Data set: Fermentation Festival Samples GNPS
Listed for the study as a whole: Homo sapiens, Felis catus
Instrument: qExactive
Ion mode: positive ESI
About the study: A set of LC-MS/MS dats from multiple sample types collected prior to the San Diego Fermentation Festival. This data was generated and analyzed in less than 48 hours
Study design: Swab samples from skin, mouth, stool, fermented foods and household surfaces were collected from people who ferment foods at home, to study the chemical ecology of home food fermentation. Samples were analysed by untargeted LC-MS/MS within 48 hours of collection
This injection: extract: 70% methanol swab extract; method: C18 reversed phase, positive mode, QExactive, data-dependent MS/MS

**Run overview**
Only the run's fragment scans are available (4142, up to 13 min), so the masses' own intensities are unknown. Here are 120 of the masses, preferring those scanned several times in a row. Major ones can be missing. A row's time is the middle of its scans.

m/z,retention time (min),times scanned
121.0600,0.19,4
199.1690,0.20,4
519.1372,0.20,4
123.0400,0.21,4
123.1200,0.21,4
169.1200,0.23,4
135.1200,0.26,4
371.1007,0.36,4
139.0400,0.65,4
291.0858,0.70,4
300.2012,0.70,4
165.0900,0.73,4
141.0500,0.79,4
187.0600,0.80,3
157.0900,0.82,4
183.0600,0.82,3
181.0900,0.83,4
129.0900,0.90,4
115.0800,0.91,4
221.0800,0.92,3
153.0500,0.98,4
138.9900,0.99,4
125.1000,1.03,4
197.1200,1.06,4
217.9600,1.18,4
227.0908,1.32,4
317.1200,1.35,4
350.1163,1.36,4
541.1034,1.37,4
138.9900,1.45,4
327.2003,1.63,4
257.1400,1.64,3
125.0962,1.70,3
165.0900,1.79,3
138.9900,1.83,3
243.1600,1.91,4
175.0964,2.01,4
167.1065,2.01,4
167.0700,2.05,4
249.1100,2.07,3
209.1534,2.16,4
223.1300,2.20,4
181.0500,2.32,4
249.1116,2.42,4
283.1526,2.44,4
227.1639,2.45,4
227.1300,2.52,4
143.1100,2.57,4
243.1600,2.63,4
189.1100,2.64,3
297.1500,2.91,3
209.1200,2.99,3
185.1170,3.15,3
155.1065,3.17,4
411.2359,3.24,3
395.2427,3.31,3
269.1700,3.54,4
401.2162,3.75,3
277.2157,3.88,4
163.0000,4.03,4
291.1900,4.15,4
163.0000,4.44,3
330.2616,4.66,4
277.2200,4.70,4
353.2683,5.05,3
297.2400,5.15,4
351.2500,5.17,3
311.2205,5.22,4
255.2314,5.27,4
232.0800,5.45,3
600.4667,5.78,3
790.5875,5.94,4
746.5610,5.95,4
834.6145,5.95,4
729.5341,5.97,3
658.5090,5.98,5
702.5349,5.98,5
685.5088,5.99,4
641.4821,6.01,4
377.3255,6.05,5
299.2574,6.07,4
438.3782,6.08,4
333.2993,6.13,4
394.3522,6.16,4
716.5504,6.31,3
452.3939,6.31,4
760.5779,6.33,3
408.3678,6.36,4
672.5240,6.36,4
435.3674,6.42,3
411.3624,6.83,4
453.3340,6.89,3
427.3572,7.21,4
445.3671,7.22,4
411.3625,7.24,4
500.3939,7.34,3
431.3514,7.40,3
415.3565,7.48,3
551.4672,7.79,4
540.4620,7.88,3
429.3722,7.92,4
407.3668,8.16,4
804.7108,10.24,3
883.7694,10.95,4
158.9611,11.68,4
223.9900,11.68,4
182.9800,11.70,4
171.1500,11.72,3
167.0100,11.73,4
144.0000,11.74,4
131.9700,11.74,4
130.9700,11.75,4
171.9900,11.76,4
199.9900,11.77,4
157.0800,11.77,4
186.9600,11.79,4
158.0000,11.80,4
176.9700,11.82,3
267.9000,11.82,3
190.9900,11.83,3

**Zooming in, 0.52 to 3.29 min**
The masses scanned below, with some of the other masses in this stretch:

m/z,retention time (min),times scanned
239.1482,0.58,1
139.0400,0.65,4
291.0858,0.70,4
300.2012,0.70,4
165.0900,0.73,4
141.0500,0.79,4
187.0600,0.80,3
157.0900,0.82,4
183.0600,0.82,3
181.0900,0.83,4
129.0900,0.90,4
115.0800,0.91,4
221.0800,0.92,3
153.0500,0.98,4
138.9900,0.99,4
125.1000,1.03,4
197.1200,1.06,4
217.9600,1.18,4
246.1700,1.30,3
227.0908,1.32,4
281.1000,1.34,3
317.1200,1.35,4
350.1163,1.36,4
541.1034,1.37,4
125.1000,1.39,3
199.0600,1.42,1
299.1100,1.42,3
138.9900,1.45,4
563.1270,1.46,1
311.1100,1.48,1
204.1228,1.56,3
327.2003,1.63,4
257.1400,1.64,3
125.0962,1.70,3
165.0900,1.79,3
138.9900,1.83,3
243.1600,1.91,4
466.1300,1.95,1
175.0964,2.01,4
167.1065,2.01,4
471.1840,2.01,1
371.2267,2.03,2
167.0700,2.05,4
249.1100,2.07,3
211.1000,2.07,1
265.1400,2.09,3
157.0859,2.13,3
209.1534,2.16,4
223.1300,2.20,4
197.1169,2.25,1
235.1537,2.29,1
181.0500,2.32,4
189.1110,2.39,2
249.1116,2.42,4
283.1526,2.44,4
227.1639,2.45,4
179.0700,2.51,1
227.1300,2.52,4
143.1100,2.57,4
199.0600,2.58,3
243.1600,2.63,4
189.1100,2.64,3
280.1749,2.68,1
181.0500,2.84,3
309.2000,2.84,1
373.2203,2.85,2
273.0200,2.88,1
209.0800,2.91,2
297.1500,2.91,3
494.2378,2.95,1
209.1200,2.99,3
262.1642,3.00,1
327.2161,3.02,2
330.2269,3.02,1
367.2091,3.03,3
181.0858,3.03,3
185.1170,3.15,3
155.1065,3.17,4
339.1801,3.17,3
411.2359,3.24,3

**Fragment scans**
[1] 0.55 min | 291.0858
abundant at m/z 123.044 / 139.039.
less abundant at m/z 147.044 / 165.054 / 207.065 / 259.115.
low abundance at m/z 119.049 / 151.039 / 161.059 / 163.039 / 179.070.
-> Level 2: epicatechin | C15H14O6 | [M+H]+ | Oc1cc(O)c2c(c1)OC(c1ccc(O)c(O)c1)C(O)C2 The isomer 3`,4,4`,5,7-Pentahydroxyflavan (Oc1cc(O)c2c(c1)OC(c1ccc(O)c(O)c1)CC2O) fits about as well.
Peaks: m/z 119.049 C8H7O+; m/z 123.044 C7H7O2+; m/z 139.039 C7H7O3+; m/z 147.044 C9H7O2+; m/z 151.039 C8H7O3+; m/z 161.059 C10H9O2+; m/z 163.039 C9H7O3+; m/z 165.054 C9H9O3+; m/z 179.070 C10H11O3+; m/z 207.065 C11H11O4+ (loss of C4H4O2)

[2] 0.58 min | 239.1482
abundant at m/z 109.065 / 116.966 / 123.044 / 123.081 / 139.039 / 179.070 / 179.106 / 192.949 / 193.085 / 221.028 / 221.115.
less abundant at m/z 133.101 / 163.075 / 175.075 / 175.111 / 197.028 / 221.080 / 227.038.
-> Small ions: 133.101 C10H13+, 123.081 C8H11O+, 109.065 C7H9O+.

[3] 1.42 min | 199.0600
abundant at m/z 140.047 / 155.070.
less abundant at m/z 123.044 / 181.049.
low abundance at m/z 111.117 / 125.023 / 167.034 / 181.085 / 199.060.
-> Syringic acid, C9H10O5, [M+H]+, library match (level 2). SMILES COc1cc(C(=O)O)cc(OC)c1O.
Peaks: m/z 123.044 C7H7O2+ (loss of C2H4O3); m/z 125.023 C6H5O3+ (loss of C3H6O2); m/z 140.047 C7H8O3+•; m/z 155.070 C8H11O3+ (loss of CO2); m/z 167.034 C8H7O4+ (loss of CH4O); m/z 181.049 C9H9O4+ (loss of H2O); m/z 199.060 precursor

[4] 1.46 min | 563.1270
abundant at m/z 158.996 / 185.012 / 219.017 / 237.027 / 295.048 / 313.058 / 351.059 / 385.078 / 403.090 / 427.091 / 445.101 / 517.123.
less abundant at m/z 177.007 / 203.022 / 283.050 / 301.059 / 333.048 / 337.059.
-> Not annotated.

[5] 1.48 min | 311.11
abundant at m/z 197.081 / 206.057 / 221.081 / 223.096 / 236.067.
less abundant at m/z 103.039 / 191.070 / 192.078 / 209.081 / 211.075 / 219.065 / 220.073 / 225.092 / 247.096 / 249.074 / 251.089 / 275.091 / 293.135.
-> Small ions: 103.039 C4H7O3+.

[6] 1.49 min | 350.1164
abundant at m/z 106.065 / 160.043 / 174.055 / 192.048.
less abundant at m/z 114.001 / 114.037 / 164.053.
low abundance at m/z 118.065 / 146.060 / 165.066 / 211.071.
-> Ampicillin, C16H19N3O4S, [M+H]+, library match (level 2). SMILES CC1(C)SC2C(NC(=O)C(N)c3ccccc3)C(=O)N2C1C(=O)O.
Peaks: m/z 106.065 C7H8N+ from *C(N)c1ccccc1; m/z 114.001 C4H4NOS+; m/z 114.037 C5H8NS+; m/z 118.065 C8H8N+; m/z 146.060 C9H8NO+; m/z 160.043 C6H10NO2S+; m/z 164.053 C9H10NS+; m/z 165.066 C8H9N2O2+; m/z 174.055 C10H8NO2+; m/z 192.048 C10H10NOS+; m/z 211.071 C9H11N2O4+

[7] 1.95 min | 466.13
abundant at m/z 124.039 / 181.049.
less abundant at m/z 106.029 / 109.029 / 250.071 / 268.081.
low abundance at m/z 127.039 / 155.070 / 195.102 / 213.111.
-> Small ions: 124.039 C6H6NO2+, 109.029 C6H5O2+.

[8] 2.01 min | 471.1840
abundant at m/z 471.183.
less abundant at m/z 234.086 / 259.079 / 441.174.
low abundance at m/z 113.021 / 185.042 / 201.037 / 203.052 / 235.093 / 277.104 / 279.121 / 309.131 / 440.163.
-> Unassigned.

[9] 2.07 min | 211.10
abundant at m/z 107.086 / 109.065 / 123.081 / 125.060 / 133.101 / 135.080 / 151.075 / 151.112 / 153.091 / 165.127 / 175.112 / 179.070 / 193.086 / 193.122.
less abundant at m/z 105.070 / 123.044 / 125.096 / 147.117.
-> Small ions: 147.117 C11H15+, 133.101 C10H13+, 107.086 C8H11+, 105.070 C8H9+.

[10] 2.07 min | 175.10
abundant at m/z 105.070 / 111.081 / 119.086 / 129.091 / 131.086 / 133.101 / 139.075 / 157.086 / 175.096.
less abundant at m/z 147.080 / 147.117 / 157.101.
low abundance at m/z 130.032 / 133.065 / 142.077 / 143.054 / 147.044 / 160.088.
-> Small ions: 133.101 C10H13+, 131.086 C10H11+, 119.086 C9H11+, 105.070 C8H9+.

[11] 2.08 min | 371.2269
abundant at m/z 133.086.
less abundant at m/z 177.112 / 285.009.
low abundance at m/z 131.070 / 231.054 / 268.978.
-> No annotation.

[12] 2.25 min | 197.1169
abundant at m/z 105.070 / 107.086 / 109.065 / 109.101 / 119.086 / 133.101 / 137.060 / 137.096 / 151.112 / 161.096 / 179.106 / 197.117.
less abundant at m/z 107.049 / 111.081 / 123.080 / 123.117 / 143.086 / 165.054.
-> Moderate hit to Loliolide, CC1(C)CC(O)CC2(C)OC(=O)C=C12; C11H16O3 as [M+H]+. The formula is firmer than the structure.
Peaks: m/z 105.070 C8H9+ (loss of C3H8O3); m/z 107.086 C8H11+ (loss of C3H6O3); m/z 109.065 C7H9O+ (loss of C4H8O2); m/z 109.101 C8H13+ (loss of C3H4O3); m/z 119.086 C9H11+ (loss of C2H6O3); m/z 123.080 C8H11O+ (loss of C3H6O2); m/z 123.117 C9H15+ (loss of C2H2O3); m/z 133.101 C10H13+ (loss of CH2O2 + H2O); m/z 137.060 C8H9O2+ (loss of C3H8O); m/z 137.096 C9H13O+ (loss of C2H4O2); m/z 143.086 C11H11+ (loss of 3 H2O); m/z 151.112 C10H15O+ (loss of CH2O2); m/z 161.096 C11H13O+ (loss of 2 H2O); m/z 179.106 C11H15O2+ (loss of H2O); m/z 197.117 precursor

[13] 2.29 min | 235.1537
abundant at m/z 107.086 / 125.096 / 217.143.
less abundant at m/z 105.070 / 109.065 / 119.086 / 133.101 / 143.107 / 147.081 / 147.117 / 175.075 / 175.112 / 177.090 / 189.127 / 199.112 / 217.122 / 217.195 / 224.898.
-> Small ions: 107.086 C8H11+.

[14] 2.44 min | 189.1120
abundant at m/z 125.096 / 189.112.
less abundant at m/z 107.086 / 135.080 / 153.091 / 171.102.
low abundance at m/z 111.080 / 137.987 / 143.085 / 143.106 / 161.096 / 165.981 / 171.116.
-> Tentative: Azelaic acid (C9H16O4, [M+H]+), O=C(O)CCCCCCCC(=O)O, or a close isomer. Shorthand FA 9:1;O2.
Peaks: m/z 107.086 C8H11+; m/z 125.096 C8H13O+ (loss of CH2O2 + H2O); m/z 135.080 C9H11O+ (loss of 3 H2O); m/z 143.106 C8H15O2+ (loss of CH2O2); m/z 153.091 C9H13O2+ (loss of 2 H2O); m/z 171.102 C9H15O3+ (loss of H2O); m/z 189.112 precursor

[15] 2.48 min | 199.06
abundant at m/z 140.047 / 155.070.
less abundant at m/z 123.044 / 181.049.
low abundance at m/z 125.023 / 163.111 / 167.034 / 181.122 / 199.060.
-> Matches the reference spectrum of Syringic acid. Formula C9H10O5, ion [M+H]+, structure COc1cc(C(=O)O)cc(OC)c1O.
Peaks: m/z 123.044 C7H7O2+ (loss of C2H4O3); m/z 125.023 C6H5O3+ (loss of C3H6O2); m/z 140.047 C7H8O3+•; m/z 155.070 C8H11O3+ (loss of CO2); m/z 167.034 C8H7O4+ (loss of CH4O); m/z 181.049 C9H9O4+ (loss of H2O); m/z 199.060 precursor

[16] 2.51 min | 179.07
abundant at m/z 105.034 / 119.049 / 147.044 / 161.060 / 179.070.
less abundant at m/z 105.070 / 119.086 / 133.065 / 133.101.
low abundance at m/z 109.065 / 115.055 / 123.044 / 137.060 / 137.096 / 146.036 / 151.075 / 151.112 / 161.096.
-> Tentative: Coniferyl aldehyde (C10H10O3, [M+H]+), COc1cc(C=CC=O)ccc1O, or a close isomer.
Peaks: m/z 105.070 C8H9+ (loss of C2H2O3); m/z 119.049 C8H7O+ (loss of C2H4O2); m/z 123.044 C7H7O2+ (loss of C3H4O); m/z 133.065 C9H9O+ (loss of CH2O2); m/z 147.044 C9H7O2+ (loss of CH4O); m/z 151.075 C9H11O2+ (loss of CO); m/z 161.060 C10H9O2+ (loss of H2O); m/z 179.070 precursor

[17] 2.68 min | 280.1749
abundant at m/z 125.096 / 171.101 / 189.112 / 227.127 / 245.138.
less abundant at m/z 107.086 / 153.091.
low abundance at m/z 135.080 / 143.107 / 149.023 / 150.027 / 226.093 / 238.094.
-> [M+NH4]+ of C12H22O6. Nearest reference: MG 9:1;O2; the fit is partial. The places of the oxygens and of any double bond are not determined.
Peaks: m/z 107.086 C8H11+; m/z 125.096 C8H13O+; m/z 135.080 C9H11O+; m/z 153.091 C9H13O2+; m/z 171.101 C9H15O3+; m/z 227.127 C12H19O4+ (loss of 2 H2O + NH3); m/z 245.138 C12H21O5+ (loss of H2O + NH3)

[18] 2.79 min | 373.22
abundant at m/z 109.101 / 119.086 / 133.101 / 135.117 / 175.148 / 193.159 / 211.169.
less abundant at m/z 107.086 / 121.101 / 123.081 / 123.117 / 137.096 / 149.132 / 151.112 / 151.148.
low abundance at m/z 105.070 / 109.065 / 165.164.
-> [M+H]+, C19H32O7, CC1=CC(=O)CC(C)(C)C1CCC(C)OC1OC(CO)C(O)C(O)C1O, 3,5,5-Trimethyl-4-[3-(beta-D-glucopyranosyloxy)butyl]-2-cyclohexene-1-one [level 2] Ambiguous: CC1=C(CCC(C)OC2OC(CO)C(O)C(O)C2O)C(C)(C)CC(=O)C1 fits too.
Peaks: m/z 105.070 C8H9+; m/z 107.086 C8H11+; m/z 109.065 C7H9O+; m/z 109.101 C8H13+; m/z 119.086 C9H11+; m/z 123.081 C8H11O+; m/z 123.117 C9H15+; m/z 133.101 C10H13+; m/z 135.117 C10H15+; m/z 137.096 C9H13O+; m/z 149.132 C11H17+; m/z 151.112 C10H15O+; m/z 151.148 C11H19+; m/z 165.164 C12H21+; m/z 175.148 C13H19+; m/z 193.159 C13H21O+; m/z 211.169 C13H23O2+

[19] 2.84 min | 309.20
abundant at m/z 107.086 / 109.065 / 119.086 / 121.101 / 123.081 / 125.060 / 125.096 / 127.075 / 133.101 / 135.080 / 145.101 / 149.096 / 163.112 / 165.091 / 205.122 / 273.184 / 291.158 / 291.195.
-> Small ions: 145.101 C11H13+, 133.101 C10H13+, 125.096 C8H13O+, 123.081 C8H11O+, 119.086 C9H11+, 109.065 C7H9O+, 107.086 C8H11+.

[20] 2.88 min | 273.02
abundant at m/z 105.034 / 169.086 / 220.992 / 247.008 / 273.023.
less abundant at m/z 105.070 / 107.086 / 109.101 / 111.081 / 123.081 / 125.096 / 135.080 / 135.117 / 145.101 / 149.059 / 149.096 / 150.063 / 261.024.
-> No confident match or formula.

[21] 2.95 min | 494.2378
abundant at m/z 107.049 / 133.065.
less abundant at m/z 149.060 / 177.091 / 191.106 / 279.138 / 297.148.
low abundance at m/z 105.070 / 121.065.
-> [M+NH4]+ of 1,7-bis(4-hydroxyphenyl)-5-[(2R,3R,4S,5S,6R)-3,4,5-trihydroxy-6-(hydroxymethyl)oxan-2-yl]oxyheptan-3-one (C25H32O9); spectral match. O=C(CCc1ccc(O)cc1)CC(CCc1ccc(O)cc1)OC1OC(CO)C(O)C(O)C1O A positional isomer or stereoisomer could give the same spectrum.
Peaks: m/z 105.070 C8H9+; m/z 107.049 C7H7O+; m/z 121.065 C8H9O+; m/z 133.065 C9H9O+; m/z 149.060 C9H9O2+; m/z 177.091 C11H13O2+; m/z 191.106 C12H15O2+; m/z 297.148 C19H21O3+

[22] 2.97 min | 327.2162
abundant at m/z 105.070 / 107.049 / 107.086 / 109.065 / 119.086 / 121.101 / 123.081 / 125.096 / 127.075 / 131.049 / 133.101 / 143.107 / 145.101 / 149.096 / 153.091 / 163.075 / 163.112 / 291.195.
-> Small ions: 133.101 C10H13+, 125.096 C8H13O+, 123.081 C8H11O+, 119.086 C9H11+, 109.065 C7H9O+, 107.086 C8H11+, 107.049 C7H7O+, 105.070 C8H9+.

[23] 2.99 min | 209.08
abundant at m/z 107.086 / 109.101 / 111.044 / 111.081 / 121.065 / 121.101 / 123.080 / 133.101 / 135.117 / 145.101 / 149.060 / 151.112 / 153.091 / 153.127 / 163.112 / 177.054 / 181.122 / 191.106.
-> [M+H-H2O]+, C11H14O5, COC(=O)C1=COC(O)C2C(CO)=CCC12, Genipin [level 2].
Peaks: m/z 107.086 C8H11+; m/z 109.101 C8H13+ (loss of C3O4); m/z 111.044 C6H7O2+ (loss of C5H6O2); m/z 111.081 C7H11O+ (loss of C4H2O3); m/z 121.065 C8H9O+ (loss of C3H4O3); m/z 123.080 C8H11O+ (loss of C3H2O3); m/z 149.060 C9H9O2+ (loss of C2H4O2); m/z 153.091 C9H13O2+ (loss of C2O2); m/z 177.054 C10H9O3+ (loss of CH4O)

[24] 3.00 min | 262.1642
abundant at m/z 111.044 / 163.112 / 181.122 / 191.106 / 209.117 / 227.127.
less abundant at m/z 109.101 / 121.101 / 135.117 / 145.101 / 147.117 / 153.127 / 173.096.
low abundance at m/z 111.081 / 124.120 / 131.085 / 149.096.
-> Level 3: C12H20O5 | [M+NH4]+ | 4-Oxododecanedioic acid or isomer | O=C(O)CCCCCCCC(=O)CCC(=O)O In shorthand, FA 12:2;O3.
Peaks: m/z 109.101 C8H13+; m/z 111.044 C6H7O2+; m/z 111.081 C7H11O+; m/z 135.117 C10H15+; m/z 145.101 C11H13+; m/z 147.117 C11H15+; m/z 149.096 C10H13O+; m/z 153.127 C10H17O+; m/z 163.112 C11H15O+; m/z 173.096 C12H13O+; m/z 181.122 C11H17O2+; m/z 191.106 C12H15O2+; m/z 209.117 C12H17O3+ (loss of 2 H2O + NH3); m/z 227.127 C12H19O4+ (loss of H2O + NH3)

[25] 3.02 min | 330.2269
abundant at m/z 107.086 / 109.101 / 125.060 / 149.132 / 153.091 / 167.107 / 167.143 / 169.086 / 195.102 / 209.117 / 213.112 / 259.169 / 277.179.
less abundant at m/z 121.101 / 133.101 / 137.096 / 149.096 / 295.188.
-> Small ions: 149.132 C11H17+, 125.060 C7H9O2+, 109.101 C8H13+, 107.086 C8H11+.

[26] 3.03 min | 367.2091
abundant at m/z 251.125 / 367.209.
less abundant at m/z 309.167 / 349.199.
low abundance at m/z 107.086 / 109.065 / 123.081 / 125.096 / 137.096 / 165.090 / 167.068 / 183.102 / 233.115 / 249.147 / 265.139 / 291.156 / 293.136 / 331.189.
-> No annotation.

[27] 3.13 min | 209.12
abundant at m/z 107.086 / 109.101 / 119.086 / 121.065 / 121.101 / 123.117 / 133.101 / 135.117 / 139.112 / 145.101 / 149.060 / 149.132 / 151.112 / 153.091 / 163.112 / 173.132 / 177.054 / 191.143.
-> No confident match or formula.

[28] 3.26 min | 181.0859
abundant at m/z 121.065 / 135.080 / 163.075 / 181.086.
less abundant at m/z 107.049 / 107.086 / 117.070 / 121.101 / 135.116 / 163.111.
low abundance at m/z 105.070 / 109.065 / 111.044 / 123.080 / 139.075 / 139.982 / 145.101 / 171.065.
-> C10H12O3, [M+H]+: 1-acetyl-2,4-dimethoxybenzene or an isomer (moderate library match). C(C)(=O)c1ccc(OC)cc1OC.
Peaks: m/z 105.070 C8H9+ (loss of C2H4O3); m/z 107.049 C7H7O+ (loss of C3H6O2); m/z 121.065 C8H9O+ (loss of C2H4O2); m/z 135.080 C9H11O+ (loss of CH2O2); m/z 139.075 C8H11O2+ (loss of C2H2O); m/z 163.075 C10H11O2+ (loss of H2O); m/z 181.086 precursor

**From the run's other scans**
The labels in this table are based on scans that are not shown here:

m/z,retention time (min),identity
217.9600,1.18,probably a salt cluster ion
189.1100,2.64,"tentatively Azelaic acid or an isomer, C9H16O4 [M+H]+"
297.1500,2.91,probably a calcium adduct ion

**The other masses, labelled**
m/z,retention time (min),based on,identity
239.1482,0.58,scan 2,unassigned
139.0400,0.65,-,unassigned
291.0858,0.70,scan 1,"putatively epicatechin or an isomer, C15H14O6 [M+H]+"
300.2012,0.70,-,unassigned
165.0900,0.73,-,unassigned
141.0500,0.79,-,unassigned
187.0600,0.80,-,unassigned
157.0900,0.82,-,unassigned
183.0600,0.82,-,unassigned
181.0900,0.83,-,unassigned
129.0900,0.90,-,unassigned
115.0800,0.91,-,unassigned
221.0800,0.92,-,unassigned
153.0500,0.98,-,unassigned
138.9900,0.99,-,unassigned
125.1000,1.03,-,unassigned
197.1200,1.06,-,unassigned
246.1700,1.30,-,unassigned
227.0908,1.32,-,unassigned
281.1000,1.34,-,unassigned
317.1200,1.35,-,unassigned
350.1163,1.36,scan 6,"putatively Ampicillin, C16H19N3O4S [M+H]+"
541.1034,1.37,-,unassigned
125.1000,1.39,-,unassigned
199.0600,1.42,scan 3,"putatively Syringic acid, C9H10O5 [M+H]+"
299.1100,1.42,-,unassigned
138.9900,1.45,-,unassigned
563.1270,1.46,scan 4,unassigned
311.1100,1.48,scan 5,unassigned
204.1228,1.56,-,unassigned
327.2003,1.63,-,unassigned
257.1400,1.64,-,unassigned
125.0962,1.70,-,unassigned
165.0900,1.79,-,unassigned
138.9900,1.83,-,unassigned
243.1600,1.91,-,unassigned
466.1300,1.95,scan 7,unassigned
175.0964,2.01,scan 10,unassigned
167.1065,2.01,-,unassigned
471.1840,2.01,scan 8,unassigned
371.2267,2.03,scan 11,unassigned
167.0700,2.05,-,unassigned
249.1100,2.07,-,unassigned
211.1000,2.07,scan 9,unassigned
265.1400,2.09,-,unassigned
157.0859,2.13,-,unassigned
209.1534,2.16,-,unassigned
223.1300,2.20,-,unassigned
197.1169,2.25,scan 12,"tentatively Loliolide or an isomer, C11H16O3 [M+H]+"
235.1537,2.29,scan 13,unassigned
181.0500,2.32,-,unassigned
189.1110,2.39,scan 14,"tentatively Azelaic acid or an isomer, C9H16O4 [M+H]+"
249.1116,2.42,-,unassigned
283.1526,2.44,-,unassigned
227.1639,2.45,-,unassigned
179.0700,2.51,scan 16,"tentatively Coniferyl aldehyde or an isomer, C10H10O3 [M+H]+"
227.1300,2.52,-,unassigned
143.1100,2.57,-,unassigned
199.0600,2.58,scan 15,"putatively Syringic acid, C9H10O5 [M+H]+"
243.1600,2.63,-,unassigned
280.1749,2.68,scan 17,"tentatively MG 9:1;O2 or an isomer, C12H22O6 [M+NH4]+"
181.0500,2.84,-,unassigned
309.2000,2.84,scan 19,unassigned
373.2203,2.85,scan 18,"putatively 3,5,5-Trimethyl-4-[3-(beta-D-glucopyranosyloxy)butyl]-2-cyclohexene-1-one or an isomer, C19H32O7 [M+H]+"
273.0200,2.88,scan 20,unassigned
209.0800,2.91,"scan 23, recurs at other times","putatively Genipin, C11H14O5 [M+H-H2O]+ (perhaps background, or a peak's tail)"
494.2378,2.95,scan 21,"putatively 1,7-bis(4-hydroxyphenyl)-5-[(2R,3R,4S,5S,6R)-3,4,5-trihydroxy-6-(hydroxymethyl)oxan-2-yl]oxyheptan-3-one or an isomer, C25H32O9 [M+NH4]+"
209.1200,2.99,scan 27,unassigned
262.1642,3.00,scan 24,"tentatively 4-Oxododecanedioic acid or an isomer, C12H20O5 [M+NH4]+"
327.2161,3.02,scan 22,unassigned
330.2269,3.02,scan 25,unassigned
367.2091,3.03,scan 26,unassigned
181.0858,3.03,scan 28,"tentatively 1-acetyl-2,4-dimethoxybenzene or an isomer, C10H12O3 [M+H]+"
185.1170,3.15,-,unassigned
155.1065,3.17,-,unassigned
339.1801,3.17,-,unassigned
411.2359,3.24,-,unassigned